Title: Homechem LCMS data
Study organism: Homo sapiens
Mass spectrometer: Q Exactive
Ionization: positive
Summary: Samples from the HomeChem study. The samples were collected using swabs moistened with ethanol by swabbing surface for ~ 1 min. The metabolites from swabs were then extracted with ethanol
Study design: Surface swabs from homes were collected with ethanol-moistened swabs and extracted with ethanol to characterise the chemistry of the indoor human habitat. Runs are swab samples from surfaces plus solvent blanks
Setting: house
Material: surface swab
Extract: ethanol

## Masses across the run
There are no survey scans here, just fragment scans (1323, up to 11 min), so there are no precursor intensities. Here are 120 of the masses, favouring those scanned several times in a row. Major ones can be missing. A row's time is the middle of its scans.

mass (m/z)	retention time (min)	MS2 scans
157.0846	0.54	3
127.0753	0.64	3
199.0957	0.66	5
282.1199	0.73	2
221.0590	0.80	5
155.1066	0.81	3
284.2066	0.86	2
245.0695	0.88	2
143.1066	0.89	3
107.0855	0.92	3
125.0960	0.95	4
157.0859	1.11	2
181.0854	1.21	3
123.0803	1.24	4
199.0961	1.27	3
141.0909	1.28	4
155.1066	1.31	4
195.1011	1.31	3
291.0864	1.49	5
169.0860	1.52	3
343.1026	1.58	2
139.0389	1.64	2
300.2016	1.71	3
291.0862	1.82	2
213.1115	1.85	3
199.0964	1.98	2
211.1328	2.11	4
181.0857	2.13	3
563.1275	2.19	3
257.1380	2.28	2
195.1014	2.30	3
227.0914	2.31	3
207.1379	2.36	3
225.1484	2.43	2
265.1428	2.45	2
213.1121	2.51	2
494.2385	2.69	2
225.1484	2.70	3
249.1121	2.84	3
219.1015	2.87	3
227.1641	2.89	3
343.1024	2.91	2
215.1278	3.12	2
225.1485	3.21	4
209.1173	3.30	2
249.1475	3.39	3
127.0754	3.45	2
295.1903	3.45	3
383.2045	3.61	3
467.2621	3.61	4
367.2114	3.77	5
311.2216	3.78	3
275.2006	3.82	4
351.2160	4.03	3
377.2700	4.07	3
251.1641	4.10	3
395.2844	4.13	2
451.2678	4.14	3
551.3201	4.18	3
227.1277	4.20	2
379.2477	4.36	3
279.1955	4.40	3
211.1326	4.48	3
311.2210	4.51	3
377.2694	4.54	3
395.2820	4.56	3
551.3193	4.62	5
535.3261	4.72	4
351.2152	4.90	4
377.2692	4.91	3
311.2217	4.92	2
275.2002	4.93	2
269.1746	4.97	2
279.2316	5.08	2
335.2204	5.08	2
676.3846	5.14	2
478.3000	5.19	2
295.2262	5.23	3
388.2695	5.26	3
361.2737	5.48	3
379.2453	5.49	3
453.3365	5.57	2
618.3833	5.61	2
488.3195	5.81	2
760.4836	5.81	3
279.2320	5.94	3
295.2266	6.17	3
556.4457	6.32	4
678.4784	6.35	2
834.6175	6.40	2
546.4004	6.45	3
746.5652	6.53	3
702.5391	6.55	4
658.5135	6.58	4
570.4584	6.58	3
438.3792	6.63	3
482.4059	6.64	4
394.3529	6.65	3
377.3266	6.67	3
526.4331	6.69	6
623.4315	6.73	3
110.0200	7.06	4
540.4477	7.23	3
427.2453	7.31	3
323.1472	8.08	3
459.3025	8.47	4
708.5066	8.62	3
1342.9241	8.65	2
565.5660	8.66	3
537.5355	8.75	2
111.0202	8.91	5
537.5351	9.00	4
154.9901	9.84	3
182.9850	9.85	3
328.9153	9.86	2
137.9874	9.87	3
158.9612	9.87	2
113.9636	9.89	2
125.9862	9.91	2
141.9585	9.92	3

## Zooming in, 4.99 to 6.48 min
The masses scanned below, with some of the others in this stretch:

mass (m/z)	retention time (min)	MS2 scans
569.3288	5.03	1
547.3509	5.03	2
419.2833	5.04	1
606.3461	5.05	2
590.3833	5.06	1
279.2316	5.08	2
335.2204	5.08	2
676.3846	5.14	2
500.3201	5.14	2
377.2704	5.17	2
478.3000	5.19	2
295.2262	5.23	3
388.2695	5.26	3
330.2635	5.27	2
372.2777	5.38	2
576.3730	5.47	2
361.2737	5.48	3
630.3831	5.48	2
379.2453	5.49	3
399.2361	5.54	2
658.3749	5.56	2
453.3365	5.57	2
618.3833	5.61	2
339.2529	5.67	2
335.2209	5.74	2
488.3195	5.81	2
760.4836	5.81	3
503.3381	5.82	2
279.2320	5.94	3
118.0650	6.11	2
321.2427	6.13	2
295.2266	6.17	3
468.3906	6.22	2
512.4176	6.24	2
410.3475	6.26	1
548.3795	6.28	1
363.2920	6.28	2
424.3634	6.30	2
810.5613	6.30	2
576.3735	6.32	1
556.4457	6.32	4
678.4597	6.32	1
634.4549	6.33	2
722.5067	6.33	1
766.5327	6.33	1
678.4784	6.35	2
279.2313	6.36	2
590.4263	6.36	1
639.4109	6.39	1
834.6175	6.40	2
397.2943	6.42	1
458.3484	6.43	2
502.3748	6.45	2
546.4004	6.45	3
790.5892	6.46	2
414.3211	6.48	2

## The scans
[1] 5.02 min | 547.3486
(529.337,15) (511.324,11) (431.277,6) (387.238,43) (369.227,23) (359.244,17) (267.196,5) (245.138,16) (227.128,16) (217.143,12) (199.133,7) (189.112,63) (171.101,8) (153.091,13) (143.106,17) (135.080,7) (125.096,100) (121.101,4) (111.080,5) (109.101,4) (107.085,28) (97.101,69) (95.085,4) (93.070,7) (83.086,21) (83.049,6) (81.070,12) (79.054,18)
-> Ion C28H51O10+, likely [M+H]+ of C28H50O10; structure open.
Annotated peaks:
- 529.337 C28H49O9+ loss of H2O
- 387.238 C20H35O7+ loss of C8H16O3
- 369.227 C20H33O6+ loss of C8H18O4
- 359.244 C19H35O6+ loss of C9H16O4
- 267.196 C16H27O3+
- 245.138 C12H21O5+
- 227.128 C12H19O4+
- 217.143 C11H21O4+
- 199.133 C11H19O3+
- 189.112 C9H17O4+
- 171.101 C9H15O3+
- 153.091 C9H13O2+
- 143.106 C8H15O2+
- 135.080 C9H11O+
- 111.080 C7H11O+
- 109.101 C8H13+
- 107.085 C8H11+
- 97.101 C7H13+
- 95.085 C7H11+
- 93.070 C7H9+
- 83.086 C6H11+
- 83.049 C5H7O+
- 81.070 C6H9+
- 79.054 C6H7+

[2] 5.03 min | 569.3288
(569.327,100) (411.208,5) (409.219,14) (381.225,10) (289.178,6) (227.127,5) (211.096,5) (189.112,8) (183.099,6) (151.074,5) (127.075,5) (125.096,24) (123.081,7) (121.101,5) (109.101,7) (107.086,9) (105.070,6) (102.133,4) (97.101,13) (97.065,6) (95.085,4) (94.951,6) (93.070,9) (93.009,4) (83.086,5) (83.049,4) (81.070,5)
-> Tentative composition C28H50NaO10+.
Annotated peaks:
- 569.327 precursor
- 409.219 C20H34NaO7+ loss of C8H16O3
- 381.225 C19H34NaO6+ loss of C9H16O4
- 289.178 C16H26NaO3+
- 227.127 C12H19O4+
- 211.096 C11H15O4+
- 189.112 C9H17O4+
- 183.099 C8H16NaO3+
- 151.074 C9H11O2+
- 127.075 C7H11O2+
- 123.081 C8H11O+
- 121.101 C9H13+
- 109.101 C8H13+
- 107.086 C8H11+
- 105.070 C8H9+
- 97.101 C7H13+
- 97.065 C6H9O+
- 95.085 C7H11+
- 93.070 C7H9+
- 83.086 C6H11+
- 83.049 C5H7O+
- 81.070 C6H9+

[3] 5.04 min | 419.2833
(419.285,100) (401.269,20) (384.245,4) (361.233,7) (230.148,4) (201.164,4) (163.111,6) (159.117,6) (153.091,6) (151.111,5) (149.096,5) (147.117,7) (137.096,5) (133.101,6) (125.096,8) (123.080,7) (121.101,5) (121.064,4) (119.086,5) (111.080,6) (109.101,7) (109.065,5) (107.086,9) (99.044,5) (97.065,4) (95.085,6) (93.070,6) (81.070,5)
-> Tentative composition C21H40NO7+. What was isolated is the M+1 isotope of that ion.

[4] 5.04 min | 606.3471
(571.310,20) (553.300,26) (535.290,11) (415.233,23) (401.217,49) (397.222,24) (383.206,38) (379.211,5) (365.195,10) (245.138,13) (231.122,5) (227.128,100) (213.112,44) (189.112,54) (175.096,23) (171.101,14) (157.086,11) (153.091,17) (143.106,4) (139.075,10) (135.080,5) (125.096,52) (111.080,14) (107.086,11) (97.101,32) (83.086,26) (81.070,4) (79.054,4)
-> Tentative composition C29H52NO12+.
Annotated peaks:
- 571.310 C29H47O11+ loss of H2O + NH3
- 553.300 C29H45O10+ loss of 2 H2O + NH3
- 535.290 C29H43O9+
- 415.233 C21H35O8+ loss of C8H17NO4
- 401.217 C20H33O8+
- 397.222 C21H33O7+
- 383.206 C20H31O7+
- 245.138 C12H21O5+
- 231.122 C11H19O5+
- 227.128 C12H19O4+
- 213.112 C11H17O4+
- 189.112 C9H17O4+
- 175.096 C8H15O4+
- 171.101 C9H15O3+
- 157.086 C8H13O3+
- 153.091 C9H13O2+
- 139.075 C8H11O2+
- 135.080 C9H11O+
- 111.080 C7H11O+
- 107.086 C8H11+
- 97.101 C7H13+
- 83.086 C6H11+
- 79.054 C6H7+

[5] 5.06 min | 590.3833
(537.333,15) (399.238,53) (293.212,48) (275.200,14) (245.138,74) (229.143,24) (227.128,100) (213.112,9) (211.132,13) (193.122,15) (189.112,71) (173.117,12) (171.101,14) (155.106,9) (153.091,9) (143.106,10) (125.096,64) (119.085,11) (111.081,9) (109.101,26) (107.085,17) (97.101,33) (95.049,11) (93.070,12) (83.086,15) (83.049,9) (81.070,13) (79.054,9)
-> Low-mass fragments fit 173.117 C9H17O3+, 171.101 C9H15O3+, 155.106 C9H15O2+, 143.106 C8H15O2+, 119.085 C9H11+, 111.081 C7H11O+, 109.101 C8H13+, 107.085 C8H11+, 97.101 C7H13+, 95.049 C6H7O+, 93.070 C7H9+, 83.086 C6H11+, 83.049 C5H7O+, 81.070 C6H9+, 79.054 C6H7+. Formula candidates: C30H57NO8P+, score 0.08. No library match.

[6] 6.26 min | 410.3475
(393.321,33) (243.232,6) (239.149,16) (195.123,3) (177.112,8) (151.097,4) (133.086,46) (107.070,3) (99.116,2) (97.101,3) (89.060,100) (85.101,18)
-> [M+NH4]+ of C21H44O6; a weak lead is 2-[2-[2-[2-(2-undecoxyethoxy)ethoxy]ethoxy]ethoxy]ethanol, CCCCCCCCCCCOCCOCCOCCOCCOCCO or something close to it. Class: Organooxygen compounds.
Annotated peaks:
- 393.321 C21H45O6+ loss of NH3
- 239.149 C10H23O6+ loss of C11H25N
- 151.097 C6H15O4+
- 85.101 C6H13+

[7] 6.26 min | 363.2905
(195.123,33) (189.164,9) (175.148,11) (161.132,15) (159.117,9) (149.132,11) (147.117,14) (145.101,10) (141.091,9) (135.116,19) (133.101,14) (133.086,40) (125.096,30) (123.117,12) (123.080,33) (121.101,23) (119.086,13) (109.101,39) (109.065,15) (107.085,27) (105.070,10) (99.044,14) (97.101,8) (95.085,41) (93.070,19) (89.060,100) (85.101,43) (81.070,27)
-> Tentative composition C23H39O3+. Another ion of the same compound would help confirm this.
Annotated peaks:
- 189.164 C14H21+ loss of C9H18O3
- 175.148 C13H19+ loss of C10H20O3
- 161.132 C12H17+
- 159.117 C12H15+
- 149.132 C11H17+
- 147.117 C11H15+
- 145.101 C11H13+
- 141.091 C8H13O2+
- 135.116 C10H15+
- 133.101 C10H13+
- 123.117 C9H15+
- 123.080 C8H11O+
- 121.101 C9H13+
- 119.086 C9H11+
- 109.101 C8H13+
- 109.065 C7H9O+
- 107.085 C8H11+
- 105.070 C8H9+
- 99.044 C5H7O2+
- 97.101 C7H13+
- 95.085 C7H11+
- 93.070 C7H9+
- 85.101 C6H13+
- 81.070 C6H9+

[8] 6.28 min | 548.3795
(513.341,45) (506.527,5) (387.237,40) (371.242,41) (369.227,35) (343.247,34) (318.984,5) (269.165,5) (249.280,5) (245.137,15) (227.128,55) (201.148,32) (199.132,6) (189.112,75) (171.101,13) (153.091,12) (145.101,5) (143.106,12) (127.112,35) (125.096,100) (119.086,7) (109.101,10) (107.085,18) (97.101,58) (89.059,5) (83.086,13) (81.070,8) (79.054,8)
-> Tentative composition C28H54NO9+.
Annotated peaks:
- 513.341 C28H49O8+ loss of H2O + NH3
- 387.237 C20H35O7+ loss of C8H19NO2
- 371.242 C20H35O6+ loss of C8H19NO3
- 343.247 C19H35O5+
- 245.137 C12H21O5+
- 227.128 C12H19O4+
- 201.148 C11H21O3+
- 199.132 C11H19O3+
- 189.112 C9H17O4+
- 171.101 C9H15O3+
- 153.091 C9H13O2+
- 145.101 C11H13+
- 143.106 C8H15O2+
- 127.112 C8H15O+
- 119.086 C9H11+
- 109.101 C8H13+
- 107.085 C8H11+
- 97.101 C7H13+
- 89.059 C4H9O2+
- 83.086 C6H11+
- 81.070 C6H9+
- 79.054 C6H7+

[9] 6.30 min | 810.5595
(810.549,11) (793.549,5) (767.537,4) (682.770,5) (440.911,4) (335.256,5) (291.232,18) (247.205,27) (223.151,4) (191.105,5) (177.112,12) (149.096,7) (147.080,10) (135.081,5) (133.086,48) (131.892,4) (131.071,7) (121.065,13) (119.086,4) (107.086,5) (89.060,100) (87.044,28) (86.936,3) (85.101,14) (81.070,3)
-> [M+NH4]+ of C41H76O14; a weak lead is CCCCCCCCCc1ccc(OCCOCCOCCOCCOCCOCCOCCOCCOCCOCCOCCOCCOCCO)cc1 or something close to it.
Annotated peaks:
- 810.549 precursor
- 291.232 C19H31O2+
- 247.205 C17H27O+
- 177.112 C8H17O4+
- 149.096 C10H13O+
- 147.080 C10H11O+
- 135.081 C9H11O+
- 133.086 C6H13O3+
- 131.071 C6H11O3+
- 121.065 C8H9O+
- 107.086 C8H11+
- 89.060 C4H9O2+
- 87.044 C4H7O2+
- 85.101 C6H13+
Possible structures for C41H76O14 [M+NH4]+ (probability):
- CCCCCCCCCc1ccc(OCCOCCOCCOCCOCCOCCOCCOCCOCCOCCOCCOCCOCCO)cc1, p=23%
- CCCCCCC(C)(C)c1ccc(OCCOCCOCCOCCOCCOCCOCCOCCOCCOCCOCCOCCOCCO)cc1, p=5%
- CCC(C)CCC(CC)c1ccc(OCCOCCOCCOCCOCCOCCOCCOCCOCCOCCOCCOCCOCCO)cc1, p=5%
- CCCCCC(C)(CC)c1ccc(OCCOCCOCCOCCOCCOCCOCCOCCOCCOCCOCCOCCOCCO)cc1, p=3%
- something else, p=64%

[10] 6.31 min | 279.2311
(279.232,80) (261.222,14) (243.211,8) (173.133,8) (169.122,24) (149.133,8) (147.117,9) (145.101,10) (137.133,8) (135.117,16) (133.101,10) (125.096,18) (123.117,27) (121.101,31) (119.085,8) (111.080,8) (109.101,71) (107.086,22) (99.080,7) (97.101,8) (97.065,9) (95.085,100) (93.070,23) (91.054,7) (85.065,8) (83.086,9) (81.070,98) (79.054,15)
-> Likely the lipid FA 18:3 (C18H30O2, [M+H]+).
Annotated peaks:
- 279.232 precursor
- 261.222 C18H29O+ loss of H2O
- 243.211 C18H27+ loss of 2 H2O
- 169.122 C10H17O2+ loss of C8H14
- 149.133 C11H17+ loss of C7H14O2
- 147.117 C11H15+ loss of C7H16O2
- 145.101 C11H13+
- 137.133 C10H17+ loss of C8H14O2
- 135.117 C10H15+ loss of C8H16O2
- 133.101 C10H13+ loss of C8H18O2
- 123.117 C9H15+ loss of C9H16O2
- 121.101 C9H13+ loss of C9H18O2
- 119.085 C9H11+ loss of C9H20O2
- 111.080 C7H11O+ loss of C11H20O
- 109.101 C8H13+ loss of C10H18O2
- 107.086 C8H11+ loss of C10H20O2
- 99.080 C6H11O+ loss of C12H20O
- 97.101 C7H13+ loss of C11H18O2
- 97.065 C6H9O+ loss of C12H22O
- 95.085 C7H11+ loss of C11H20O2
- 93.070 C7H9+ loss of C11H22O2
- 91.054 C7H7+ loss of C11H24O2
- 85.065 C5H9O+ loss of C13H22O
- 83.086 C6H11+ loss of C12H20O2
- 81.070 C6H9+ loss of C12H22O2
- 79.054 C6H7+

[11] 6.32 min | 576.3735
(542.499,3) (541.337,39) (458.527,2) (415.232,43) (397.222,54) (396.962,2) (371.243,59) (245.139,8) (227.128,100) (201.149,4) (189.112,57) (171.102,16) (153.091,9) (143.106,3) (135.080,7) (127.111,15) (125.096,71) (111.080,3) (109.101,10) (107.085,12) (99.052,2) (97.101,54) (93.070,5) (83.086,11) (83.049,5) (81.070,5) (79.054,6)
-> Tentative composition C29H54NO10+.
Annotated peaks:
- 541.337 C29H49O9+ loss of H2O + NH3
- 415.232 C21H35O8+ loss of C8H19NO2
- 371.243 C20H35O6+
- 245.139 C12H21O5+
- 227.128 C12H19O4+
- 189.112 C9H17O4+
- 171.102 C9H15O3+
- 153.091 C9H13O2+
- 135.080 C9H11O+
- 127.111 C8H15O+
- 109.101 C8H13+
- 107.085 C8H11+
- 97.101 C7H13+
- 93.070 C7H9+
- 83.086 C6H11+
- 83.049 C5H7O+
- 81.070 C6H9+
- 79.054 C6H7+

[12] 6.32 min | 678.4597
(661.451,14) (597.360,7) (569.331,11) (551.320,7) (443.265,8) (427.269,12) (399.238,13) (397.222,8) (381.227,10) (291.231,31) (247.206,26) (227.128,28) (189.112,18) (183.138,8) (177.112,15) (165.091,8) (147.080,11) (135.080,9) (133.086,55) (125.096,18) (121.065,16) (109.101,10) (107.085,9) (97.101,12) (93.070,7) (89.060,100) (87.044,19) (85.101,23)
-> Low-mass fragments fit 135.080 C9H11O+, 133.086 C6H13O3+, 121.065 C8H9O+, 109.101 C8H13+, 107.085 C8H11+, 97.101 C7H13+, 93.070 C7H9+, 89.060 C4H9O2+, 87.044 C4H7O2+, 85.101 C6H13+. Often a marker: 133.086 (polyethylene glycol unit), 89.060 (polyethylene glycol unit); isomers are possible. Formula candidates: C38H64NO9+, score 0.13. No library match.

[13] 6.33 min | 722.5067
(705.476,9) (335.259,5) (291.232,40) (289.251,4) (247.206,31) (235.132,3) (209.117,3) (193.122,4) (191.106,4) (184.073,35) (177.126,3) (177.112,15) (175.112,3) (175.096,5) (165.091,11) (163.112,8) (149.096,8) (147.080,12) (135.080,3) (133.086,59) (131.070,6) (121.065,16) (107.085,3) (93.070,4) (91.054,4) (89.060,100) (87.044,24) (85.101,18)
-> Low-mass fragments fit 163.112 C11H15O+, 133.086 C6H13O3+, 131.070 C6H11O3+, 121.065 C8H9O+, 89.060 C4H9O2+, 87.044 C4H7O2+, 85.101 C6H13+. Often a marker: 133.086 (polyethylene glycol unit), 89.060 (polyethylene glycol unit); isomers are possible. Formula candidates: C36H73N3O9P+, score 0.08. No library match.

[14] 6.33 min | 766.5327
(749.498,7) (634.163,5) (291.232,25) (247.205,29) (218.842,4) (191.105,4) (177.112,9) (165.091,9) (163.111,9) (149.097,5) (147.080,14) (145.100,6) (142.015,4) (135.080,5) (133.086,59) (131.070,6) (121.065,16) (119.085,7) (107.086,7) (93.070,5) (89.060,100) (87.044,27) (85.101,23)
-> [M+NH4]+ of C39H72O13; a weak lead is CCCCCCCCCc1ccc(OCCOCCOCCOCCOCCOCCOCCOCCOCCOCCOCCOCCO)cc1 or something close to it.
Annotated peaks:
- 291.232 C19H31O2+
- 247.205 C17H27O+
- 177.112 C8H17O4+
- 165.091 C10H13O2+
- 163.111 C11H15O+
- 149.097 C10H13O+
- 147.080 C10H11O+
- 135.080 C9H11O+
- 133.086 C6H13O3+
- 131.070 C6H11O3+
- 121.065 C8H9O+
- 119.085 C9H11+
- 107.086 C8H11+
- 93.070 C7H9+
- 89.060 C4H9O2+
- 87.044 C4H7O2+
- 85.101 C6H13+
Possible structures for C39H72O13 [M+NH4]+ (probability):
- CCCCCCCCCc1ccc(OCCOCCOCCOCCOCCOCCOCCOCCOCCOCCOCCOCCO)cc1, p=33%
- CCCCCCC(C)(C)c1ccc(OCCOCCOCCOCCOCCOCCOCCOCCOCCOCCOCCOCCO)cc1, p=4%
- something else, p=63%

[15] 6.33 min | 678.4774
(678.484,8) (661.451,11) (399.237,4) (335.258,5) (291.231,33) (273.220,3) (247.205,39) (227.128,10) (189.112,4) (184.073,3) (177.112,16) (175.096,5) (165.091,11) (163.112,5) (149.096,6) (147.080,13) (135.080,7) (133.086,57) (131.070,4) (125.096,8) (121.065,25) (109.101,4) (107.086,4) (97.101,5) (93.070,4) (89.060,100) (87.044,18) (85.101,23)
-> [M+NH4]+ of C35H64O11; a weak lead is CCCCCCCCCc1ccc(OCCOCCOCCOCCOCCOCCOCCOCCOCCOCCO)cc1 or something close to it. Class: Phenol ethers.
Annotated peaks:
- 678.484 precursor
- 661.451 C35H65O11+ loss of NH3
- 335.258 C21H35O3+
- 291.231 C19H31O2+
- 247.205 C17H27O+
- 227.128 C12H19O4+
- 177.112 C8H17O4+
- 175.096 C8H15O4+
- 165.091 C10H13O2+
- 163.112 C11H15O+
- 149.096 C10H13O+
- 147.080 C10H11O+
- 135.080 C9H11O+
- 133.086 C6H13O3+
- 131.070 C6H11O3+
- 121.065 C8H9O+
- 97.101 C7H13+
- 93.070 C7H9+
- 89.060 C4H9O2+
- 87.044 C4H7O2+
- 85.101 C6H13+
Possible structures for C35H64O11 [M+NH4]+ (probability):
- CCCCCCCCCc1ccc(OCCOCCOCCOCCOCCOCCOCCOCCOCCOCCO)cc1, p=18%
- CCCCCCC(C)(C)c1ccc(OCCOCCOCCOCCOCCOCCOCCOCCOCCOCCO)cc1, p=14%
- CC(C)CC(C)CC(C)c1ccc(OCCOCCOCCOCCOCCOCCOCCOCCOCCOCCO)cc1, p=6%
- something else, p=62%

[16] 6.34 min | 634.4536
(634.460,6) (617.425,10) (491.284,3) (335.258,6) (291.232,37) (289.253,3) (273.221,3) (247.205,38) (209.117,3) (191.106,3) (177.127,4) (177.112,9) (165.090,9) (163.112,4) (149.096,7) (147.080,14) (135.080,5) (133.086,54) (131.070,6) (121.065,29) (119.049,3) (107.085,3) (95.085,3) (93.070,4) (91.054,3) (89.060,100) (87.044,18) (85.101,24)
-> C33H60O10, seen as [M+NH4]+. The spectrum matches Nonoxynol-9, CCCCCCCCCc1ccc(OCCOCCOCCOCCOCCOCCOCCOCCOCCO)cc1 (MSI level 2). Regioisomers cannot be ruled out by MS2. Class: Phenol ethers.
Annotated peaks:
- 634.460 precursor
- 617.425 C33H61O10+ loss of NH3
- 491.284 C24H43O10+ (piece *c1ccc(OCCOCCOCCOCCOCCOCCOCCOCCOCCO)cc1)
- 335.258 C21H35O3+ (piece *CCOCCOCCOc1ccc(CCCCCCCCC)cc1)
- 291.232 C19H31O2+ (piece *CCOCCOc1ccc(CCCCCCCCC)cc1)
- 273.221 C19H29O+
- 247.205 C17H27O+ (piece *CCOc1ccc(CCCCCCCCC)cc1)
- 209.117 C12H17O3+
- 191.106 C12H15O2+
- 177.112 C8H17O4+ (piece *CCOCCOCCOCCO)
- 165.090 C10H13O2+
- 163.112 C11H15O+
- 149.096 C10H13O+
- 147.080 C10H11O+
- 135.080 C9H11O+
- 133.086 C6H13O3+ (piece *CCOCCOCCO)
- 131.070 C6H11O3+
- 121.065 C8H9O+
- 119.049 C8H7O+
- 93.070 C7H9+
- 91.054 C7H7+ benzyl/tropylium
- 89.060 C4H9O2+ (piece *CCOCCO)
- 87.044 C4H7O2+
- 85.101 C6H13+ (piece *CCCCCC)

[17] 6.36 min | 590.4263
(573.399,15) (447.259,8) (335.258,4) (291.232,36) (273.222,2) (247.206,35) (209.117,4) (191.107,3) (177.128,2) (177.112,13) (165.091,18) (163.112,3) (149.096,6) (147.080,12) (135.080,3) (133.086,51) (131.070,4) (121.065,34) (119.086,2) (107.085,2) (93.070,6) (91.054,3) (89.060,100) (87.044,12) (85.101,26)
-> [M+NH4]+ of C31H56O9; a weak lead is CCCCCCCCCc1ccc(OCCOCCOCCOCCOCCOCCOCCOCCO)cc1 or something close to it.
Annotated peaks:
- 573.399 C31H57O9+ loss of NH3
- 447.259 C22H39O9+ loss of C9H21N
- 291.232 C19H31O2+
- 247.206 C17H27O+
- 209.117 C12H17O3+
- 165.091 C10H13O2+
- 149.096 C10H13O+
- 147.080 C10H11O+
- 121.065 C8H9O+
- 93.070 C7H9+
- 87.044 C4H7O2+
- 85.101 C6H13+
Possible structures for C31H56O9 [M+NH4]+ (probability):
- CCCCCCCCCc1ccc(OCCOCCOCCOCCOCCOCCOCCOCCO)cc1, p=30%
- CCCCCCC(C)(C)c1ccc(OCCOCCOCCOCCOCCOCCOCCOCCO)cc1, p=20%
- something else, p=50%

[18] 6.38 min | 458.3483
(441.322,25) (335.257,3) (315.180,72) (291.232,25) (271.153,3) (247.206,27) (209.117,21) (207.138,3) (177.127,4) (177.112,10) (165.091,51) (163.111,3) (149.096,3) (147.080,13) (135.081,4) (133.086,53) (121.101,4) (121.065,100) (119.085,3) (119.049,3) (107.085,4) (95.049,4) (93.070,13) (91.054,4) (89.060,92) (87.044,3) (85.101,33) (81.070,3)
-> Ion C25H48NO6+, likely [M+NH4]+ of C25H44O6; structure open. Class: Benzene and substituted derivatives.
Annotated peaks:
- 441.322 C25H45O6+ loss of NH3
- 315.180 C16H27O6+ loss of C9H21N
- 247.206 C17H27O+
- 209.117 C12H17O3+
- 177.127 C12H17O+
- 165.091 C10H13O2+
- 147.080 C10H11O+
- 135.081 C9H11O+
- 121.065 C8H9O+
- 107.085 C8H11+
- 93.070 C7H9+
- 85.101 C6H13+
Possible structures for C25H44O6 [M+NH4]+ (probability):
- CCCCCCC(C)(C)c1ccc(OCCOCCOCCOCCOCCO)cc1, p=28%
- CCCCCCCCCc1ccc(OCCOCCOCCOCCOCCO)cc1, p=14%
- something else, p=58%

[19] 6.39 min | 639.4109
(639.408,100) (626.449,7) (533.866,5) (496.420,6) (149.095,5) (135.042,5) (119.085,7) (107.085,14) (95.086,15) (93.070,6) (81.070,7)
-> Elutes with scan 16, and together they fit one molecule, C33H60O10, as [M+NH4]+ there and [M+Na]+ here. [M+Na]+ of C33H60O10; best candidate, uncertain: Nonoxynol-9, CCCCCCCCCc1ccc(OCCOCCOCCOCCOCCOCCOCCOCCOCCO)cc1. Another ion of the same compound would help confirm this.
Annotated peaks:
- 639.408 precursor
- 149.095 C10H13O+
- 135.042 C6H8NaO2+
- 119.085 C9H11+
- 107.085 C8H11+
- 95.086 C7H11+
- 93.070 C7H9+
- 81.070 C6H9+

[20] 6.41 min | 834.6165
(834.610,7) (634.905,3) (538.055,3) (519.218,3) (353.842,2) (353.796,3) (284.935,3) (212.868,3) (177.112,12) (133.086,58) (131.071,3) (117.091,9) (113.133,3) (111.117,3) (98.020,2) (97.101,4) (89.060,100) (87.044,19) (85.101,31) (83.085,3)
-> [M+NH4]+ of C41H84O15; a weak lead is CCCCCCCCCCCCCOCCOCCOCCOCCOCCOCCOCCOCCOCCOCCOCCOCCOCCOCCO or something close to it.
Annotated peaks:
- 834.610 precursor
- 177.112 C8H17O4+
- 133.086 C6H13O3+
- 117.091 C6H13O2+
- 97.101 C7H13+
- 89.060 C4H9O2+
- 87.044 C4H7O2+
- 85.101 C6H13+
Possible structures for C41H84O15 [M+NH4]+ (probability):
- CCCCCCCCCCCCCOCCOCCOCCOCCOCCOCCOCCOCCOCCOCCOCCOCCOCCOCCO, p=37%
- CC(C)CCCCCCCCCCOCCOCCOCCOCCOCCOCCOCCOCCOCCOCCOCCOCCOCCOCCO, p=5%
- something else, p=58%

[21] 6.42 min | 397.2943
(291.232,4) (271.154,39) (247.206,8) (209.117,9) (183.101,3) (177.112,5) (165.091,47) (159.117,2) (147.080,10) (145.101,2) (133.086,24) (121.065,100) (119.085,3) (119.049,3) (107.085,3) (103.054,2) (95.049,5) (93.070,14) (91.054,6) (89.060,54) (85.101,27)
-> Ion C23H41O5+, likely [M+H]+ of C23H40O5; structure open.
Annotated peaks:
- 271.154 C14H23O5+ loss of C9H18
- 247.206 C17H27O+ loss of C6H14O4
- 209.117 C12H17O3+ loss of C11H24O2
- 165.091 C10H13O2+
- 147.080 C10H11O+
- 121.065 C8H9O+
- 95.049 C6H7O+
- 93.070 C7H9+
- 91.054 C7H7+
- 85.101 C6H13+
Possible structures for C23H40O5 [M+H]+ (probability):
- CCCCCCC(C)(C)c1ccc(OCCOCCOCCOCCO)cc1, p=25%
- nonoxynol 4, CCCCCCCCCc1ccc(OCCOCCOCCOCCO)cc1, p=19%
- something else, p=56%

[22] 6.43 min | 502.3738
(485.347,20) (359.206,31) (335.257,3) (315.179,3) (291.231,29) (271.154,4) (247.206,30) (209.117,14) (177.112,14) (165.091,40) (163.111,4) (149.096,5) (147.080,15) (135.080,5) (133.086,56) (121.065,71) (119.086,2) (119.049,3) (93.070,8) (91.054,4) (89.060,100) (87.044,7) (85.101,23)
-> Ion C27H52NO7+, likely [M+NH4]+ of C27H48O7; structure open. Class: Benzene and substituted derivatives.
Annotated peaks:
- 485.347 C27H49O7+ loss of NH3
- 359.206 C18H31O7+ loss of C9H21N
- 247.206 C17H27O+
- 209.117 C12H17O3+
- 165.091 C10H13O2+
- 149.096 C10H13O+
- 147.080 C10H11O+
- 135.080 C9H11O+
- 121.065 C8H9O+
- 93.070 C7H9+
- 91.054 C7H7+
- 87.044 C4H7O2+
- 85.101 C6H13+
Possible structures for C27H48O7 [M+NH4]+ (probability):
- CCCCCCC(C)(C)c1ccc(OCCOCCOCCOCCOCCOCCO)cc1, p=21%
- CCCCCCCCCc1ccc(OCCOCCOCCOCCOCCOCCO)cc1, p=14%
- something else, p=65%

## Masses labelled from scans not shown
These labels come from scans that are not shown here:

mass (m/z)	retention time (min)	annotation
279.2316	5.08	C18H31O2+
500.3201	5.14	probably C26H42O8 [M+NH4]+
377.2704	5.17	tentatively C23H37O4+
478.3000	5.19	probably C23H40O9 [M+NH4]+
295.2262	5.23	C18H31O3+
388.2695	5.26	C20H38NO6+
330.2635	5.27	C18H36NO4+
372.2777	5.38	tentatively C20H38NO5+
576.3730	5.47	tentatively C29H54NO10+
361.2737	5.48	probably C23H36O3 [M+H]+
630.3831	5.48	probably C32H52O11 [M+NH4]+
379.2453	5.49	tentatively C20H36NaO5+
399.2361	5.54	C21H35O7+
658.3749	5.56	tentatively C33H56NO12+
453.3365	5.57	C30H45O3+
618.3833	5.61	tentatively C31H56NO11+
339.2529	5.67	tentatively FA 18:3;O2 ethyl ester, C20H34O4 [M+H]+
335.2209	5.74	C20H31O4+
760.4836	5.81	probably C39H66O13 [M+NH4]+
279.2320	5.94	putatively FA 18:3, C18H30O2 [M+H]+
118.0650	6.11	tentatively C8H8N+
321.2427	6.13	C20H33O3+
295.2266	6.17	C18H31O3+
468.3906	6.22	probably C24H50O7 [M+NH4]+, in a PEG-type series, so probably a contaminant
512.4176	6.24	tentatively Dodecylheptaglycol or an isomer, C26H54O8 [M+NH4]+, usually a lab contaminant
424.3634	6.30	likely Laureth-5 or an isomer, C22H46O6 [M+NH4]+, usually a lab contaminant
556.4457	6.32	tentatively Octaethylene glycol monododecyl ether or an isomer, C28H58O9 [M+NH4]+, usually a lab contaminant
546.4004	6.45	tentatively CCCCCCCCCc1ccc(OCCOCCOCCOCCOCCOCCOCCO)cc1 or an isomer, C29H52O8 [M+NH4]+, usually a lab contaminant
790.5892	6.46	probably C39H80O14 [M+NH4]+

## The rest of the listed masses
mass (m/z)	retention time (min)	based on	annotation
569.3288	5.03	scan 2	tentatively C28H50NaO10+
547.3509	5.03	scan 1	probably C28H50O10 [M+H]+
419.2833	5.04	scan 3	perhaps an isotope peak of C21H40NO7+
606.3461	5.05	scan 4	tentatively C29H52NO12+
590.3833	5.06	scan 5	no label
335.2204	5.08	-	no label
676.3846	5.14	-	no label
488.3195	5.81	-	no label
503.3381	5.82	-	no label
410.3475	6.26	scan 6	tentatively 2-[2-[2-[2-(2-undecoxyethoxy)ethoxy]ethoxy]ethoxy]ethanol or an isomer, C21H44O6 [M+NH4]+, usually a lab contaminant
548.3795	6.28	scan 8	tentatively C28H54NO9+
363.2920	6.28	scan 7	tentatively C23H39O3+
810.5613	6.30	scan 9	tentatively CCCCCCCCCc1ccc(OCCOCCOCCOCCOCCOCCOCCOCCOCCOCCOCCOCCOCCO)cc1 or an isomer, C41H76O14 [M+NH4]+, usually a lab contaminant
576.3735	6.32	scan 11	tentatively C29H54NO10+
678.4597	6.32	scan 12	no label
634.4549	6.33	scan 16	putatively Nonoxynol-9, C33H60O10 [M+NH4]+, usually a lab contaminant
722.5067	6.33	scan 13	no label
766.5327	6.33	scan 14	tentatively CCCCCCCCCc1ccc(OCCOCCOCCOCCOCCOCCOCCOCCOCCOCCOCCOCCO)cc1 or an isomer, C39H72O13 [M+NH4]+, usually a lab contaminant
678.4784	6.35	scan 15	tentatively CCCCCCCCCc1ccc(OCCOCCOCCOCCOCCOCCOCCOCCOCCOCCO)cc1 or an isomer, C35H64O11 [M+NH4]+, usually a lab contaminant
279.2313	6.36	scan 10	likely FA 18:3, C18H30O2 [M+H]+
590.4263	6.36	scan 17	tentatively CCCCCCCCCc1ccc(OCCOCCOCCOCCOCCOCCOCCOCCO)cc1 or an isomer, C31H56O9 [M+NH4]+, usually a lab contaminant
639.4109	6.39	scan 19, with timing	probably [M+Na]+ of the molecule that gives 634.4549 (putatively Nonoxynol-9), usually a lab contaminant
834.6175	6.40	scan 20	tentatively CCCCCCCCCCCCCOCCOCCOCCOCCOCCOCCOCCOCCOCCOCCOCCOCCOCCOCCO or an isomer, C41H84O15 [M+NH4]+, usually a lab contaminant
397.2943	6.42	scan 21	probably C23H40O5 [M+H]+
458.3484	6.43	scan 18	probably C25H44O6 [M+NH4]+, in a PEG-type series, so probably a contaminant
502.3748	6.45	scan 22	probably C27H48O7 [M+NH4]+, in a PEG-type series, so probably a contaminant
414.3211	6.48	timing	probably [M+NH4]+ of the molecule that gives 397.2943 (C23H40O5)

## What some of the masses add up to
- At 6.33 min, 2 masses probably come from one molecule, putatively Nonoxynol-9 (C33H60O10), usually a lab contaminant: 634.4549 [M+NH4]+ and 639.4109 [M+Na]+.
- At 6.42 min, 2 masses probably come from one molecule, C23H40O5: 397.2943 [M+H]+ and 414.3211 [M+NH4]+.